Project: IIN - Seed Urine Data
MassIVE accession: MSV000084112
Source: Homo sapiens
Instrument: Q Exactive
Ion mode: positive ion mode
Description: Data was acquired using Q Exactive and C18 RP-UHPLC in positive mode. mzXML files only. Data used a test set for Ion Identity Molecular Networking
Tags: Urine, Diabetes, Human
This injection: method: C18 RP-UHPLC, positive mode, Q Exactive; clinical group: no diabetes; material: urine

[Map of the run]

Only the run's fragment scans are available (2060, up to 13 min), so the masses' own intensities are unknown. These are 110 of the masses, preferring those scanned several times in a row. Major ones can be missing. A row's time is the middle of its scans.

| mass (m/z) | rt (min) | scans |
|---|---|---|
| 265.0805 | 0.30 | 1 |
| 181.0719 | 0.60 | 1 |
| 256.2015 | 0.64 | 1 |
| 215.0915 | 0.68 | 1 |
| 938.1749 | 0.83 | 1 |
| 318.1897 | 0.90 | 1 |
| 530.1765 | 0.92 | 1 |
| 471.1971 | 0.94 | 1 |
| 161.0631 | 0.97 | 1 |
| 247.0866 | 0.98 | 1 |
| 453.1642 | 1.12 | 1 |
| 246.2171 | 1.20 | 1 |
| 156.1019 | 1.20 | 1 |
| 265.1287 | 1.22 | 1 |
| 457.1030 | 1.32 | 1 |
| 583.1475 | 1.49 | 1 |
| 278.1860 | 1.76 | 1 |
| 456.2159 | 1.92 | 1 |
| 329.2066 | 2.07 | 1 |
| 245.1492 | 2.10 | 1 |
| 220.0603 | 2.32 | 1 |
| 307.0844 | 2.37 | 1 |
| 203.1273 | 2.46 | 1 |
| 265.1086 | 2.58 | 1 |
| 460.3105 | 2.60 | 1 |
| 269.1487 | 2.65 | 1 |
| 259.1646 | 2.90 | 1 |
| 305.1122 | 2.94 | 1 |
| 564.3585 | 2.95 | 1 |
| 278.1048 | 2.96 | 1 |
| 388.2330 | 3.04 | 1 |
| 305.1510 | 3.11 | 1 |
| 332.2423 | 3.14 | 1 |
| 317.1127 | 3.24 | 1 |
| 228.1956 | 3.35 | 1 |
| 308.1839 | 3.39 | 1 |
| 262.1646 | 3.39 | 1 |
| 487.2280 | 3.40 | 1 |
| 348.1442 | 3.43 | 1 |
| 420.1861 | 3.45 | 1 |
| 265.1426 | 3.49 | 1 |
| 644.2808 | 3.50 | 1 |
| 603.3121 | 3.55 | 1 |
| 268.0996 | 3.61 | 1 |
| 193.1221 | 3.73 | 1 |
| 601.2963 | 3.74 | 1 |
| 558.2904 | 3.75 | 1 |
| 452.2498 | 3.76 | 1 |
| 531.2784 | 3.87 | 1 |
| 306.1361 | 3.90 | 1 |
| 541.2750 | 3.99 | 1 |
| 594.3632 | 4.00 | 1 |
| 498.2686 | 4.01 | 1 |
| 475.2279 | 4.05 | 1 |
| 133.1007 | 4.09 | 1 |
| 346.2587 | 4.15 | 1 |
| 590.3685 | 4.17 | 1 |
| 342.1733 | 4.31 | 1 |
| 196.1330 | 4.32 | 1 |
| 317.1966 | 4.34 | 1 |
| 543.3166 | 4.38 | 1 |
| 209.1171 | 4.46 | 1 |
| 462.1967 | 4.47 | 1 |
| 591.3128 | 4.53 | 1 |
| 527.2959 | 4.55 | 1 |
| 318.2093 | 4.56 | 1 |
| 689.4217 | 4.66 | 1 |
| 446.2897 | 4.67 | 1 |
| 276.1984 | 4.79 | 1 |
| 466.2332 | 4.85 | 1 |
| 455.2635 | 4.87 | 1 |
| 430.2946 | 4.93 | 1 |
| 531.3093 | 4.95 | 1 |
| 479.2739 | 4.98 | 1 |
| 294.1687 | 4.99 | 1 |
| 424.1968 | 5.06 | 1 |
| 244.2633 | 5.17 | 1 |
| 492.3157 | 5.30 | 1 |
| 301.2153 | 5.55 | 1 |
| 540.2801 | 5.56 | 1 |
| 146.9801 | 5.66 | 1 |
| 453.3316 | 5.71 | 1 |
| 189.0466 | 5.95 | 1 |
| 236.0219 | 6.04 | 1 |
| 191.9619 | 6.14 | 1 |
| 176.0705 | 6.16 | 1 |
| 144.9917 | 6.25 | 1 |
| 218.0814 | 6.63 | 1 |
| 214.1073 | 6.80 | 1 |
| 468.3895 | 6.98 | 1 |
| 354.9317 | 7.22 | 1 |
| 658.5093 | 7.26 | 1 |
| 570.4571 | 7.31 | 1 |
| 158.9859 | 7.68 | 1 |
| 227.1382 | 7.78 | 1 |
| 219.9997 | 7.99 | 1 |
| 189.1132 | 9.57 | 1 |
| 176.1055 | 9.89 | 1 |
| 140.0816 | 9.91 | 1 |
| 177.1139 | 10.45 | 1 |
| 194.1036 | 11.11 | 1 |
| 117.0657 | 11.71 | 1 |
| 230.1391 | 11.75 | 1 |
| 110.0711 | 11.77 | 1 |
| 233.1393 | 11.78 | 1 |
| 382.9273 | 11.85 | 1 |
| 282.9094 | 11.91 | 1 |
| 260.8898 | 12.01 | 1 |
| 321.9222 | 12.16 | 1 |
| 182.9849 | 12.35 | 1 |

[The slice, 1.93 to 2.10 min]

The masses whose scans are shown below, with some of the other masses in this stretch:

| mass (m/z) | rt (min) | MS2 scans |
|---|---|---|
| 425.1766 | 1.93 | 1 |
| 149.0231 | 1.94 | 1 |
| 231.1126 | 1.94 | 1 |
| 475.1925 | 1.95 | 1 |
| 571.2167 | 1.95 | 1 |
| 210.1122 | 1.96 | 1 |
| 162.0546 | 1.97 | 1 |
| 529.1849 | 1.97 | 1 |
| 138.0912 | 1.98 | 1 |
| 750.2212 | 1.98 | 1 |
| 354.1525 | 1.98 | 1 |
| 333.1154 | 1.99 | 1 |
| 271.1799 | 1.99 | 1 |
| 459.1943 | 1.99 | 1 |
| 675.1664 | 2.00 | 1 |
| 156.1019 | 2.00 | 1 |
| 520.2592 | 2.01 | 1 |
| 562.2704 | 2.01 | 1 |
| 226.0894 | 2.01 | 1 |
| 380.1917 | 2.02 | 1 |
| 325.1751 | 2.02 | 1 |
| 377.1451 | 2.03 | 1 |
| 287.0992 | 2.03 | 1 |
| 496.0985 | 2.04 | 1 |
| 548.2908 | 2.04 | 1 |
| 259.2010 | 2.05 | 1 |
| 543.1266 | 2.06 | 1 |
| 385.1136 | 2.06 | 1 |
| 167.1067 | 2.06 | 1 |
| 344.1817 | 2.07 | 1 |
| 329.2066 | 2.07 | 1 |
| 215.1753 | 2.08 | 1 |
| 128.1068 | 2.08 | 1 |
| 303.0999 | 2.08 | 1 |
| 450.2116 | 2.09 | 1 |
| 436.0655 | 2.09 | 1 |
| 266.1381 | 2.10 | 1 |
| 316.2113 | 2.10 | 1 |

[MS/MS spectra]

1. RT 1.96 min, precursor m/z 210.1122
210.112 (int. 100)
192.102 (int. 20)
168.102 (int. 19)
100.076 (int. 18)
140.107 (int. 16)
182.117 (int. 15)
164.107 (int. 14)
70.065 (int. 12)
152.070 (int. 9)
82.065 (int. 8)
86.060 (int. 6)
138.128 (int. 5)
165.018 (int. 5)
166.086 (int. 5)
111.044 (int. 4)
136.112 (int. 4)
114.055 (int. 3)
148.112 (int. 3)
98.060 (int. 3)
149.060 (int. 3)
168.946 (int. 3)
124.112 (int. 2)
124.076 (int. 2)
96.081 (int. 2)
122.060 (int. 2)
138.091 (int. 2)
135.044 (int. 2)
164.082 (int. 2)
The ion is C11H16NO3+. Confidence 0.99.
Peak formulas, by exact mass:
  210.112 C11H16NO3+ (precursor)
  192.102 C11H14NO2+ loss of H2O
  182.117 C10H16NO2+ loss of CO
  168.102 C9H14NO2+ loss of C2H2O
  166.086 C9H12NO2+ loss of C2H4O
  164.107 C10H14NO+ loss of CH2O2
  152.070 C8H10NO2+ loss of C3H6O
  149.060 C9H9O2+ loss of C2H7NO
  148.112 C10H14N+ loss of CH2O3
  140.107 C8H14NO+ loss of C3H2O2
  138.128 C9H16N+ loss of C2O3
  138.091 C8H12NO+ loss of C3H4O2
  136.112 C9H14N+ loss of C2H2O3
  135.044 C8H7O2+ loss of C3H9NO
  124.112 C8H14N+ loss of C3H2O3
  124.076 C7H10NO+ loss of C4H6O2
  122.060 C7H8NO+ loss of C4H8O2
  114.055 C5H8NO2+ loss of C6H8O
  111.044 C6H7O2+ loss of C5H9NO
  100.076 C5H10NO+
  98.060 C5H8NO+
  96.081 C6H10N+
  86.060 C4H8NO+
  82.065 C5H8N+
  70.065 C4H8N+

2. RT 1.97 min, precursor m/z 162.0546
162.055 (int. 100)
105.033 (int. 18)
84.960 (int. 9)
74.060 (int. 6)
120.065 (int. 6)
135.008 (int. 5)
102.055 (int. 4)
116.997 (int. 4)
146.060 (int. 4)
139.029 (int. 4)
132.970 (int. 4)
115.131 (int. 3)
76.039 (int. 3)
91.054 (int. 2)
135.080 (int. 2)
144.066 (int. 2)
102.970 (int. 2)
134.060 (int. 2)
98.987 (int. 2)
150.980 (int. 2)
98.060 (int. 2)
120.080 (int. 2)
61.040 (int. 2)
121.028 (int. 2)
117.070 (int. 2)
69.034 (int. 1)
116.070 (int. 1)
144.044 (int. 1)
Best ion formula, uncertain: C9H8NO2+.

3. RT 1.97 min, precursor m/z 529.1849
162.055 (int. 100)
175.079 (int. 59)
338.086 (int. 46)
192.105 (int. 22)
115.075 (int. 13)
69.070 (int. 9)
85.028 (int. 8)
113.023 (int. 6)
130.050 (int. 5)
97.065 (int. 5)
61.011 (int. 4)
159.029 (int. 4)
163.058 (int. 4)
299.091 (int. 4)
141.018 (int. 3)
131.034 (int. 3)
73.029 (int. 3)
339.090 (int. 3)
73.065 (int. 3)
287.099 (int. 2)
Candidate ion formulas, none certain: C23H33N2O10S+ 0.46. Small ions: 130.050 C5H8NO3+, 115.075 C6H11O2+, 113.023 C5H5O3+, 97.065 C6H9O+, 85.028 C4H5O2+, 69.070 C5H9+.

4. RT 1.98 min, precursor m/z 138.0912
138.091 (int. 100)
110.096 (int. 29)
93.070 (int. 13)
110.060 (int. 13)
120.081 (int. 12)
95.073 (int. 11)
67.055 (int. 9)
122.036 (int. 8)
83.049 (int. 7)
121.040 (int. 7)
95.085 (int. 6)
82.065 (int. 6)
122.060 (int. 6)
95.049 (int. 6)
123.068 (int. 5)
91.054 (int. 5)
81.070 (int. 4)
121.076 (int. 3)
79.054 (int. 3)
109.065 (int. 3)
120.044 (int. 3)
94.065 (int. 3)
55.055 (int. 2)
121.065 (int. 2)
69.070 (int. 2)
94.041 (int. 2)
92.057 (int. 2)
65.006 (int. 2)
The ion is C8H12NO+. Confidence 1.00.
Peak formulas, by exact mass:
  138.091 C8H12NO+ (precursor)
  123.068 C7H9NO+•
  122.060 C7H8NO+ loss of CH4
  121.065 C8H9O+ loss of NH3
  120.081 C8H10N+ loss of H2O
  110.096 C7H12N+ loss of CO
  110.060 C6H8NO+ loss of C2H4
  109.065 C7H9O+ loss of CH3N
  95.085 C7H11+ loss of HNCO
  95.049 C6H7O+ loss of C2H5N
  94.065 C6H8N+ loss of C2H4O
  93.070 C7H9+ loss of CH3NO
  91.054 C7H7+ loss of CH5NO
  83.049 C5H7O+ loss of C3H5N
  82.065 C5H8N+ loss of C3H4O
  81.070 C6H9+ loss of C2H3NO
  79.054 C6H7+ loss of C2H5NO
  69.070 C5H9+ loss of C3H3NO
  67.055 C5H7+ loss of C3H5NO
  55.055 C4H7+ loss of C4H5NO

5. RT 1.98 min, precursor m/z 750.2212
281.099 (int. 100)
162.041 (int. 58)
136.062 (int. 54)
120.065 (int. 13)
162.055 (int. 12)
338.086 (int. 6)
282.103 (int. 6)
Small ions: 162.041 C6H4N5O+, 136.062 C5H6N5+, 120.065 C4H10NO3+. Possible markers: 136.062 (protonated adenine).

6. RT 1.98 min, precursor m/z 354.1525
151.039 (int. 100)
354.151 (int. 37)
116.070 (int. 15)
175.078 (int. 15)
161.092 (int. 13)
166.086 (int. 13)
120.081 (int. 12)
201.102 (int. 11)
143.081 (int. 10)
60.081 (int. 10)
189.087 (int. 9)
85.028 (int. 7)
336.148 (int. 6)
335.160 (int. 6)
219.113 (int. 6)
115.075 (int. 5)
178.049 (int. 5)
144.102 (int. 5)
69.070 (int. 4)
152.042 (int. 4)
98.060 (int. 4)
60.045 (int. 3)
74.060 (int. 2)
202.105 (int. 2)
Best ion formula, uncertain: C17H24NO7+. This scan alone may not settle the call. Confidence 0.74.
Ranked candidates for C17H23NO7 [M+H]+:
  COc1cc(C(=O)CC(=O)OC(CC(=O)[O-])C[N+](C)(C)C)ccc1O (in silico) (12%)
  none of these (88%)
Peak formulas, by exact mass:
  354.151 C17H24NO7+ (precursor)
  178.049 C9H8NO3+
  166.086 C9H12NO2+
  151.039 C8H7O3+
  144.102 C7H14NO2+
  120.081 C8H10N+
  116.070 C5H10NO2+
  115.075 C6H11O2+
  85.028 C4H5O2+
  69.070 C5H9+
  60.081 C3H10N+

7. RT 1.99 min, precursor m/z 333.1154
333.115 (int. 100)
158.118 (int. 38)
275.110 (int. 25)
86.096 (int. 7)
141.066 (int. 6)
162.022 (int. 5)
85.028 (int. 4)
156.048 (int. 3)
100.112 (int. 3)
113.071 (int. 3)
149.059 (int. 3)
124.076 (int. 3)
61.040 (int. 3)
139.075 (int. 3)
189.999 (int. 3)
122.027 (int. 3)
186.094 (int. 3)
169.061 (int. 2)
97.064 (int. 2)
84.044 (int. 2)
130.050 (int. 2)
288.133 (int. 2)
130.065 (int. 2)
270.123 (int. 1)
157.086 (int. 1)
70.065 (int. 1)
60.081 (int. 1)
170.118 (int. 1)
Small ions: 158.118 C8H16NO2+, 141.066 C6H9N2O2+, 124.076 C7H10NO+, 113.071 C5H9N2O+, 100.112 C6H14N+, 86.096 C5H12N+, 85.028 C4H5O2+. Possible markers: 86.096 (leucine or isoleucine immonium).

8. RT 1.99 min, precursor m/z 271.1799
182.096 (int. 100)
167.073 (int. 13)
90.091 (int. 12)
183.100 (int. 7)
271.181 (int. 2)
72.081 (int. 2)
The ion is C17H23N2O+. Confidence 1.00. Class: Benzene and substituted derivatives.
Peak formulas, by exact mass:
  271.181 C17H23N2O+ (precursor)
  182.096 C13H12N+ loss of C4H11NO
  167.073 C12H9N+•
  90.091 C4H12NO+

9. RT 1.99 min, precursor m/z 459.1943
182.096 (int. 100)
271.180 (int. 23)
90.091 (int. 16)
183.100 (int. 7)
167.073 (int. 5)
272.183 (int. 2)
Candidate ion formulas, none certain: C18H32N2NaO10+ 0.09. Small ions: 90.091 C4H12NO+.

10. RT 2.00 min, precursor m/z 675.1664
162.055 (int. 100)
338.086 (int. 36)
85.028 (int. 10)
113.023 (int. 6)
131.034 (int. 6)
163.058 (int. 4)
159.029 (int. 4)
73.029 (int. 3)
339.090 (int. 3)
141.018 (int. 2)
Best ion formula, uncertain: C30H31N2O16+. Confidence 0.67.
Peak formulas, by exact mass:
  338.086 C15H16NO8+
  162.055 C9H8NO2+
  131.034 C5H7O4+
  113.023 C5H5O3+
  85.028 C4H5O2+

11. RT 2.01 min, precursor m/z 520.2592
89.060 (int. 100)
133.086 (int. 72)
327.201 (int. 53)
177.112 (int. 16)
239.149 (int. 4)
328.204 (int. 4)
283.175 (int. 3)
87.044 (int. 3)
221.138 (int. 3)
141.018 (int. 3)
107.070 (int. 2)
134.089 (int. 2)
C20H42NO14+; most likely C20H38O14 as [M+NH4]+. No structure assigned. Confidence 0.99. Class: Organooxygen compounds.
Ranked candidates for C20H38O14 [M+NH4]+:
  O=C(O)C1OC(OCCOCCOCCOCCOCCOCCOCCO)C(O)C(O)C1O (in silico) (21%)
  none of these (79%)
Peak formulas, by exact mass:
  327.201 C14H31O8+
  239.149 C10H23O6+
  177.112 C8H17O4+
  133.086 C6H13O3+
  89.060 C4H9O2+

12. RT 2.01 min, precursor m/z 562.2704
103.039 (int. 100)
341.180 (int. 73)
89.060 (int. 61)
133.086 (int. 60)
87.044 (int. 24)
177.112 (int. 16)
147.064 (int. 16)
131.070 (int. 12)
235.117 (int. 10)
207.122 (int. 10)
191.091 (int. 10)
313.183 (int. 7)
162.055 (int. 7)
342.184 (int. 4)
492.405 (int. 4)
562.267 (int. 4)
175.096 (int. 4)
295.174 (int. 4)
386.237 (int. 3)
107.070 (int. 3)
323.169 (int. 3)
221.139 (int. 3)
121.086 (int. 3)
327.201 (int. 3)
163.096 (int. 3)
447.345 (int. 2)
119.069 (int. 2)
Candidate ion formulas, none certain: C22H44NO15+ 0.76. If right, neutral C22H40O15, [M+NH4]+. Under C22H44NO15+: fragments: 341.180 C14H29O9+, 235.117 C10H19O6+, 207.122 C9H19O5+, 191.091 C8H15O5+, 177.112 C8H17O4+, 162.055 C9H8NO2+, 147.064 C6H11O4+, 133.086 C6H13O3+, 131.070 C6H11O3+, 103.039 C4H7O3+, 89.060 C4H9O2+, 87.044 C4H7O2+.

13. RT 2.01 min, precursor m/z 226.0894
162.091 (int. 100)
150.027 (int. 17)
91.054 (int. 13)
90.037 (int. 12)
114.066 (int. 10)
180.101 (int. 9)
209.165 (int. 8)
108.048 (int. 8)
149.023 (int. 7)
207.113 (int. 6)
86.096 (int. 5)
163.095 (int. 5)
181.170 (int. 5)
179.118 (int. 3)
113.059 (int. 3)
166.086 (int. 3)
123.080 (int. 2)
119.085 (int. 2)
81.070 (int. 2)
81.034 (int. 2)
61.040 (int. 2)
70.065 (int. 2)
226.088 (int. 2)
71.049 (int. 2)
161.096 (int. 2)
Best ion formula, uncertain: C11H16NO2S+. Confidence 0.51.
Peak formulas, by exact mass:
  226.088 C11H16NO2S+ (precursor)
  180.101 C10H14NO2+ loss of CH2S
  162.091 C10H12NO+ loss of CH4OS
  108.048 C3H10NOS+
  91.054 C7H7+
  90.037 C3H8NS+
  86.096 C5H12N+

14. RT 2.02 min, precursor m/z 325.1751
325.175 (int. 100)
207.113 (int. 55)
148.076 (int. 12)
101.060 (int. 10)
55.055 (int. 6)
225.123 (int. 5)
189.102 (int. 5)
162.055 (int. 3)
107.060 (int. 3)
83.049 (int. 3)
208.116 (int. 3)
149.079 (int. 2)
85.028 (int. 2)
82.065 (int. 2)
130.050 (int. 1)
Candidate ion formulas, none certain: C16H25N2O5+ 0.86. If right, neutral C16H24N2O5, [M+H]+. Under C16H25N2O5+: peaks explained: 225.123 C11H17N2O3+, 207.113 C11H15N2O2+, 189.102 C11H13N2O+, 162.055 C9H8NO2+, 148.076 C9H10NO+, 107.060 C6H7N2+, 101.060 C5H9O2+, 83.049 C5H7O+, 55.055 C4H7+.

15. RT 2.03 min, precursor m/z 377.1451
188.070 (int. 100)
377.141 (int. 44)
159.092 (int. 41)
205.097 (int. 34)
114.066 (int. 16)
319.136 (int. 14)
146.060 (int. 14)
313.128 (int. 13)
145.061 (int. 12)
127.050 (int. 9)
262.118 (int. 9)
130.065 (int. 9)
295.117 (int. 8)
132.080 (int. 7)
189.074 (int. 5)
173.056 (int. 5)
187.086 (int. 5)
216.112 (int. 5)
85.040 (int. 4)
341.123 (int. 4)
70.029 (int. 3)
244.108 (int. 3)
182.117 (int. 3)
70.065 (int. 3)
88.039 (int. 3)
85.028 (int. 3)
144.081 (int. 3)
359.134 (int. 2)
Likely NC(CC(=O)O)C(=O)NCC(=O)NC(Cc1c[nH]c2ccccc12)C(=O)O or a close isomer (C17H20N4O6, [M+H]+). Confidence 0.75.
Peak formulas, by exact mass:
  377.141 C17H21N4O6+ (precursor)
  341.123 C17H17N4O4+ loss of 2 H2O
  313.128 C16H17N4O3+ loss of CH2O2 + H2O
  295.117 C15H19O6+ loss of C2H2N4
  262.118 C13H16N3O3+
  216.112 C12H14N3O+
  205.097 C11H13N2O2+
  188.070 C11H10NO2+
  187.086 C11H11N2O+
  173.056 C6H9N2O4+
  159.092 C10H11N2+
  146.060 C9H8NO+
  145.061 C5H9N2O3+
  132.080 C9H10N+
  130.065 C9H8N+
  127.050 C5H7N2O2+
  114.066 C4H8N3O+
  85.040 C3H5N2O+

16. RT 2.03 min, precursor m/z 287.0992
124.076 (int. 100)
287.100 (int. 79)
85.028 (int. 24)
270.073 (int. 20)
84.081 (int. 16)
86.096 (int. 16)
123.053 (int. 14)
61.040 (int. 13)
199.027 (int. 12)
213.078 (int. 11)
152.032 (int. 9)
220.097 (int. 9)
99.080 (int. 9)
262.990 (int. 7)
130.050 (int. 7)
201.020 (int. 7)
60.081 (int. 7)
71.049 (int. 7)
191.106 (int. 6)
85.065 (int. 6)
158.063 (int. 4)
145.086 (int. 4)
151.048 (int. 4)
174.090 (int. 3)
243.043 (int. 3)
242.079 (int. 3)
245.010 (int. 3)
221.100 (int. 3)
Candidate ion formulas, none certain: C10H15N4O6+ 0.30; C13H16N2NaO4+ 0.08. Mass differences fit NH3 to 270.073. Small ions: 130.050 C5H8NO3+, 124.076 C7H10NO+, 99.080 C6H11O+, 86.096 C5H12N+, 85.065 C5H9O+, 85.028 C4H5O2+, 84.081 C5H10N+, 71.049 C4H7O+, 60.081 C3H10N+. Possible markers: 86.096 (leucine or isoleucine immonium), 85.028 (the acylcarnitine marker), 84.081 (lysine or pipecolate immonium).

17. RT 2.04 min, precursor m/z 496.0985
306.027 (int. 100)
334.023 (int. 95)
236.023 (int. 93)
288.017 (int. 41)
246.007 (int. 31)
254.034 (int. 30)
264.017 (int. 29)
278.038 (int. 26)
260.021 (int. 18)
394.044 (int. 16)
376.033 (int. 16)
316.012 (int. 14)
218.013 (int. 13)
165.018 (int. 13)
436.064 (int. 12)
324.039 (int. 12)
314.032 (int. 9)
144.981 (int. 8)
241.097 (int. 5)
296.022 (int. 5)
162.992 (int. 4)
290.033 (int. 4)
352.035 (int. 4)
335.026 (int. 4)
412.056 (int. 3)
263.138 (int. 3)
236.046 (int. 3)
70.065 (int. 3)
No confident match or formula.

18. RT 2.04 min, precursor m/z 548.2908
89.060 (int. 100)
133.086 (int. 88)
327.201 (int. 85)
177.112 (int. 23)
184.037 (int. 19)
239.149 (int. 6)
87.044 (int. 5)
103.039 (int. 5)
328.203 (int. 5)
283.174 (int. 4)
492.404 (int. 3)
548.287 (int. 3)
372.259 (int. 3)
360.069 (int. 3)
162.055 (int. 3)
Best ion formula, uncertain: C23H42N5O10+. This spectrum alone may not be enough to confirm it. Confidence 0.54.
Peak formulas, by exact mass:
  548.287 C23H42N5O10+ (precursor)
  327.201 C14H31O8+
  283.174 C12H27O7+
  184.037 C8H8O5+•
  177.112 C8H17O4+
  133.086 C6H13O3+
  103.039 C4H7O3+
  89.060 C4H9O2+
  87.044 C4H7O2+

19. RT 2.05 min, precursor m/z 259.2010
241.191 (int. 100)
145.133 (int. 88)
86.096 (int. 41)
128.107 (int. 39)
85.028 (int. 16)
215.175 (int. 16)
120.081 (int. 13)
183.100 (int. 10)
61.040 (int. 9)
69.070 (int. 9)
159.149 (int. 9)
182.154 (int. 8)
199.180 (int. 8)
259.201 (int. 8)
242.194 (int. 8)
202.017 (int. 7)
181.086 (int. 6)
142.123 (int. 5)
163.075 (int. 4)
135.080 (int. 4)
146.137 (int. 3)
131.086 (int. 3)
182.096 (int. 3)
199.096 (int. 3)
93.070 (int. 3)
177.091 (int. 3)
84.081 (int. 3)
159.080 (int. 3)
C13H27N2O3+; most likely C13H26N2O3 as [M+H]+. No structure assigned. Confidence 0.94.
Peak formulas, by exact mass:
  259.201 C13H27N2O3+ (precursor)
  241.191 C13H25N2O2+ loss of H2O
  215.175 C11H23N2O2+ loss of C2H4O
  199.180 C11H23N2O+ loss of C2H4O2
  182.154 C11H20NO+ loss of C2H7NO2
  159.149 C8H19N2O+
  145.133 C7H17N2O+
  142.123 C8H16NO+
  135.080 C9H11O+
  128.107 C7H14NO+
  120.081 C8H10N+
  86.096 C5H12N+
  85.028 C4H5O2+
  69.070 C5H9+

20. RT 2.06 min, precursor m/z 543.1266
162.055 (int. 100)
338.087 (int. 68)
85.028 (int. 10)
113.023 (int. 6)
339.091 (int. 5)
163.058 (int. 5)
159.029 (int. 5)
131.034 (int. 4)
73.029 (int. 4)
Small ions: 113.023 C5H5O3+, 85.028 C4H5O2+.

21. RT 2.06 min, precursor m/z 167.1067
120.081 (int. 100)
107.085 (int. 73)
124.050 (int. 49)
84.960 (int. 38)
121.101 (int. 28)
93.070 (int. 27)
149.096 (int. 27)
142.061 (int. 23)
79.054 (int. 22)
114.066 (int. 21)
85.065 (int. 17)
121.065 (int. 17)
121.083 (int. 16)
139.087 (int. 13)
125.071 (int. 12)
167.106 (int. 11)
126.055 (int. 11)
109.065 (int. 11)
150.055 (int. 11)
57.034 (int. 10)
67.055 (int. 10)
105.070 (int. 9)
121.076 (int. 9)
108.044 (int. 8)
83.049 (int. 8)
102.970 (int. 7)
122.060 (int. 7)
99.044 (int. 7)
Mass differences fit H2O to 149.096, CH2O2 to 121.101, C2H6O to 121.065, C2H4O2 to 107.085. Small ions: 149.096 C10H13O+, 139.087 C7H11N2O+, 125.071 C6H9N2O+, 124.050 C5H6N3O+, 122.060 C7H8NO+, 121.101 C9H13+, 121.076 C7H9N2+, 121.065 C8H9O+, 120.081 C8H10N+, 114.066 C4H8N3O+, 109.065 C7H9O+, 108.044 C6H6NO+, 107.085 C8H11+, 105.070 C8H9+, 99.044 C5H7O2+, 93.070 C7H9+, 85.065 C5H9O+, 83.049 C5H7O+, 79.054 C6H7+, 67.055 C5H7+, 57.034 C3H5O+. Possible markers: 120.081 (phenylalanine immonium).

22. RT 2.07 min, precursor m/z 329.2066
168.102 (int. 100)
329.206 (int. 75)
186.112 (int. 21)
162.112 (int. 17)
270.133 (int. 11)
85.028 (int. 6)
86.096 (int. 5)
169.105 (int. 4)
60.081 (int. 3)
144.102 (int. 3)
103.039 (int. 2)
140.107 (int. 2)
C16H29N2O5+; most likely C16H28N2O5 as [M+H]+. No structure assigned. Confidence 0.82.
Ranked candidates for C16H28N2O5 [M+H]+:
  C[N+](C)(C)CC(CC(=O)[O-])OC(=O)CCC(=O)N1CCCCC1 (in silico) (18%)
  none of these (82%)
Peak formulas, by exact mass:
  329.206 C16H29N2O5+ (precursor)
  270.133 C13H20NO5+ loss of C3H9N
  186.112 C9H16NO3+
  168.102 C9H14NO2+
  162.112 C7H16NO3+
  86.096 C5H12N+
  85.028 C4H5O2+

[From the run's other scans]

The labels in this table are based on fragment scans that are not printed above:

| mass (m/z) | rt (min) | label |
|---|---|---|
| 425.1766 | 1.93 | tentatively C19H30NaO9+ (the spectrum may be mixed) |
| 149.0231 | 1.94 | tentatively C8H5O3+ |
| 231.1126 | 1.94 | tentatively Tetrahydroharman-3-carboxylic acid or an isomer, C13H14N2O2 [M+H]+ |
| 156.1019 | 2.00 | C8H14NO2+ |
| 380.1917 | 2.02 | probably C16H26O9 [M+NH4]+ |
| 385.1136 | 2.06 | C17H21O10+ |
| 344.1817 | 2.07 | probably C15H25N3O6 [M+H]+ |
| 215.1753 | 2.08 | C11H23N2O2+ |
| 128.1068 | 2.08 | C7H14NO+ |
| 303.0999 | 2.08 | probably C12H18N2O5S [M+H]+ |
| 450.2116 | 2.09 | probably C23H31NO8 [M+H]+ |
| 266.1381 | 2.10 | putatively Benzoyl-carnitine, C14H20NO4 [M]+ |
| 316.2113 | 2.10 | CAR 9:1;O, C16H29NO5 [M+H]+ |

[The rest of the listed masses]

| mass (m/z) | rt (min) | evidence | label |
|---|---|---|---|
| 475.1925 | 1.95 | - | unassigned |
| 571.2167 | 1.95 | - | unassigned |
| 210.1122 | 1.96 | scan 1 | C11H16NO3+ |
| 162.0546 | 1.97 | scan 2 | tentatively C9H8NO2+ |
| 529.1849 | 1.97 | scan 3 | unassigned |
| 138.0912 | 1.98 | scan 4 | C8H12NO+ |
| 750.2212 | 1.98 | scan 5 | unassigned |
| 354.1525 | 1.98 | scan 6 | tentatively C17H24NO7+ |
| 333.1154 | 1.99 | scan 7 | unassigned |
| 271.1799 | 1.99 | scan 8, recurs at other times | C17H23N2O+ (perhaps background, or a peak's tail) |
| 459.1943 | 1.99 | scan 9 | unassigned |
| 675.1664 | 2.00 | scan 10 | tentatively C30H31N2O16+ |
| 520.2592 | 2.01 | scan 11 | probably C20H38O14 [M+NH4]+ |
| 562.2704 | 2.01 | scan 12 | unassigned |
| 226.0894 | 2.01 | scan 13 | tentatively C11H16NO2S+ |
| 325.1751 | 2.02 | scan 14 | unassigned |
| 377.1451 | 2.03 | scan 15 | likely NC(CC(=O)O)C(=O)NCC(=O)NC(Cc1c[nH]c2ccccc12)C(=O)O or an isomer, C17H20N4O6 [M+H]+ |
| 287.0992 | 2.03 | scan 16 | unassigned |
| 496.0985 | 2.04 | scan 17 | unassigned |
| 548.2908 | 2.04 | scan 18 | tentatively C23H42N5O10+ |
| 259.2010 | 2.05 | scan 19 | probably C13H26N2O3 [M+H]+ |
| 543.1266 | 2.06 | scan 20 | unassigned |
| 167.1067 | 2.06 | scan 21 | unassigned |
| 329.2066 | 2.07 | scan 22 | probably C16H28N2O5 [M+H]+ |
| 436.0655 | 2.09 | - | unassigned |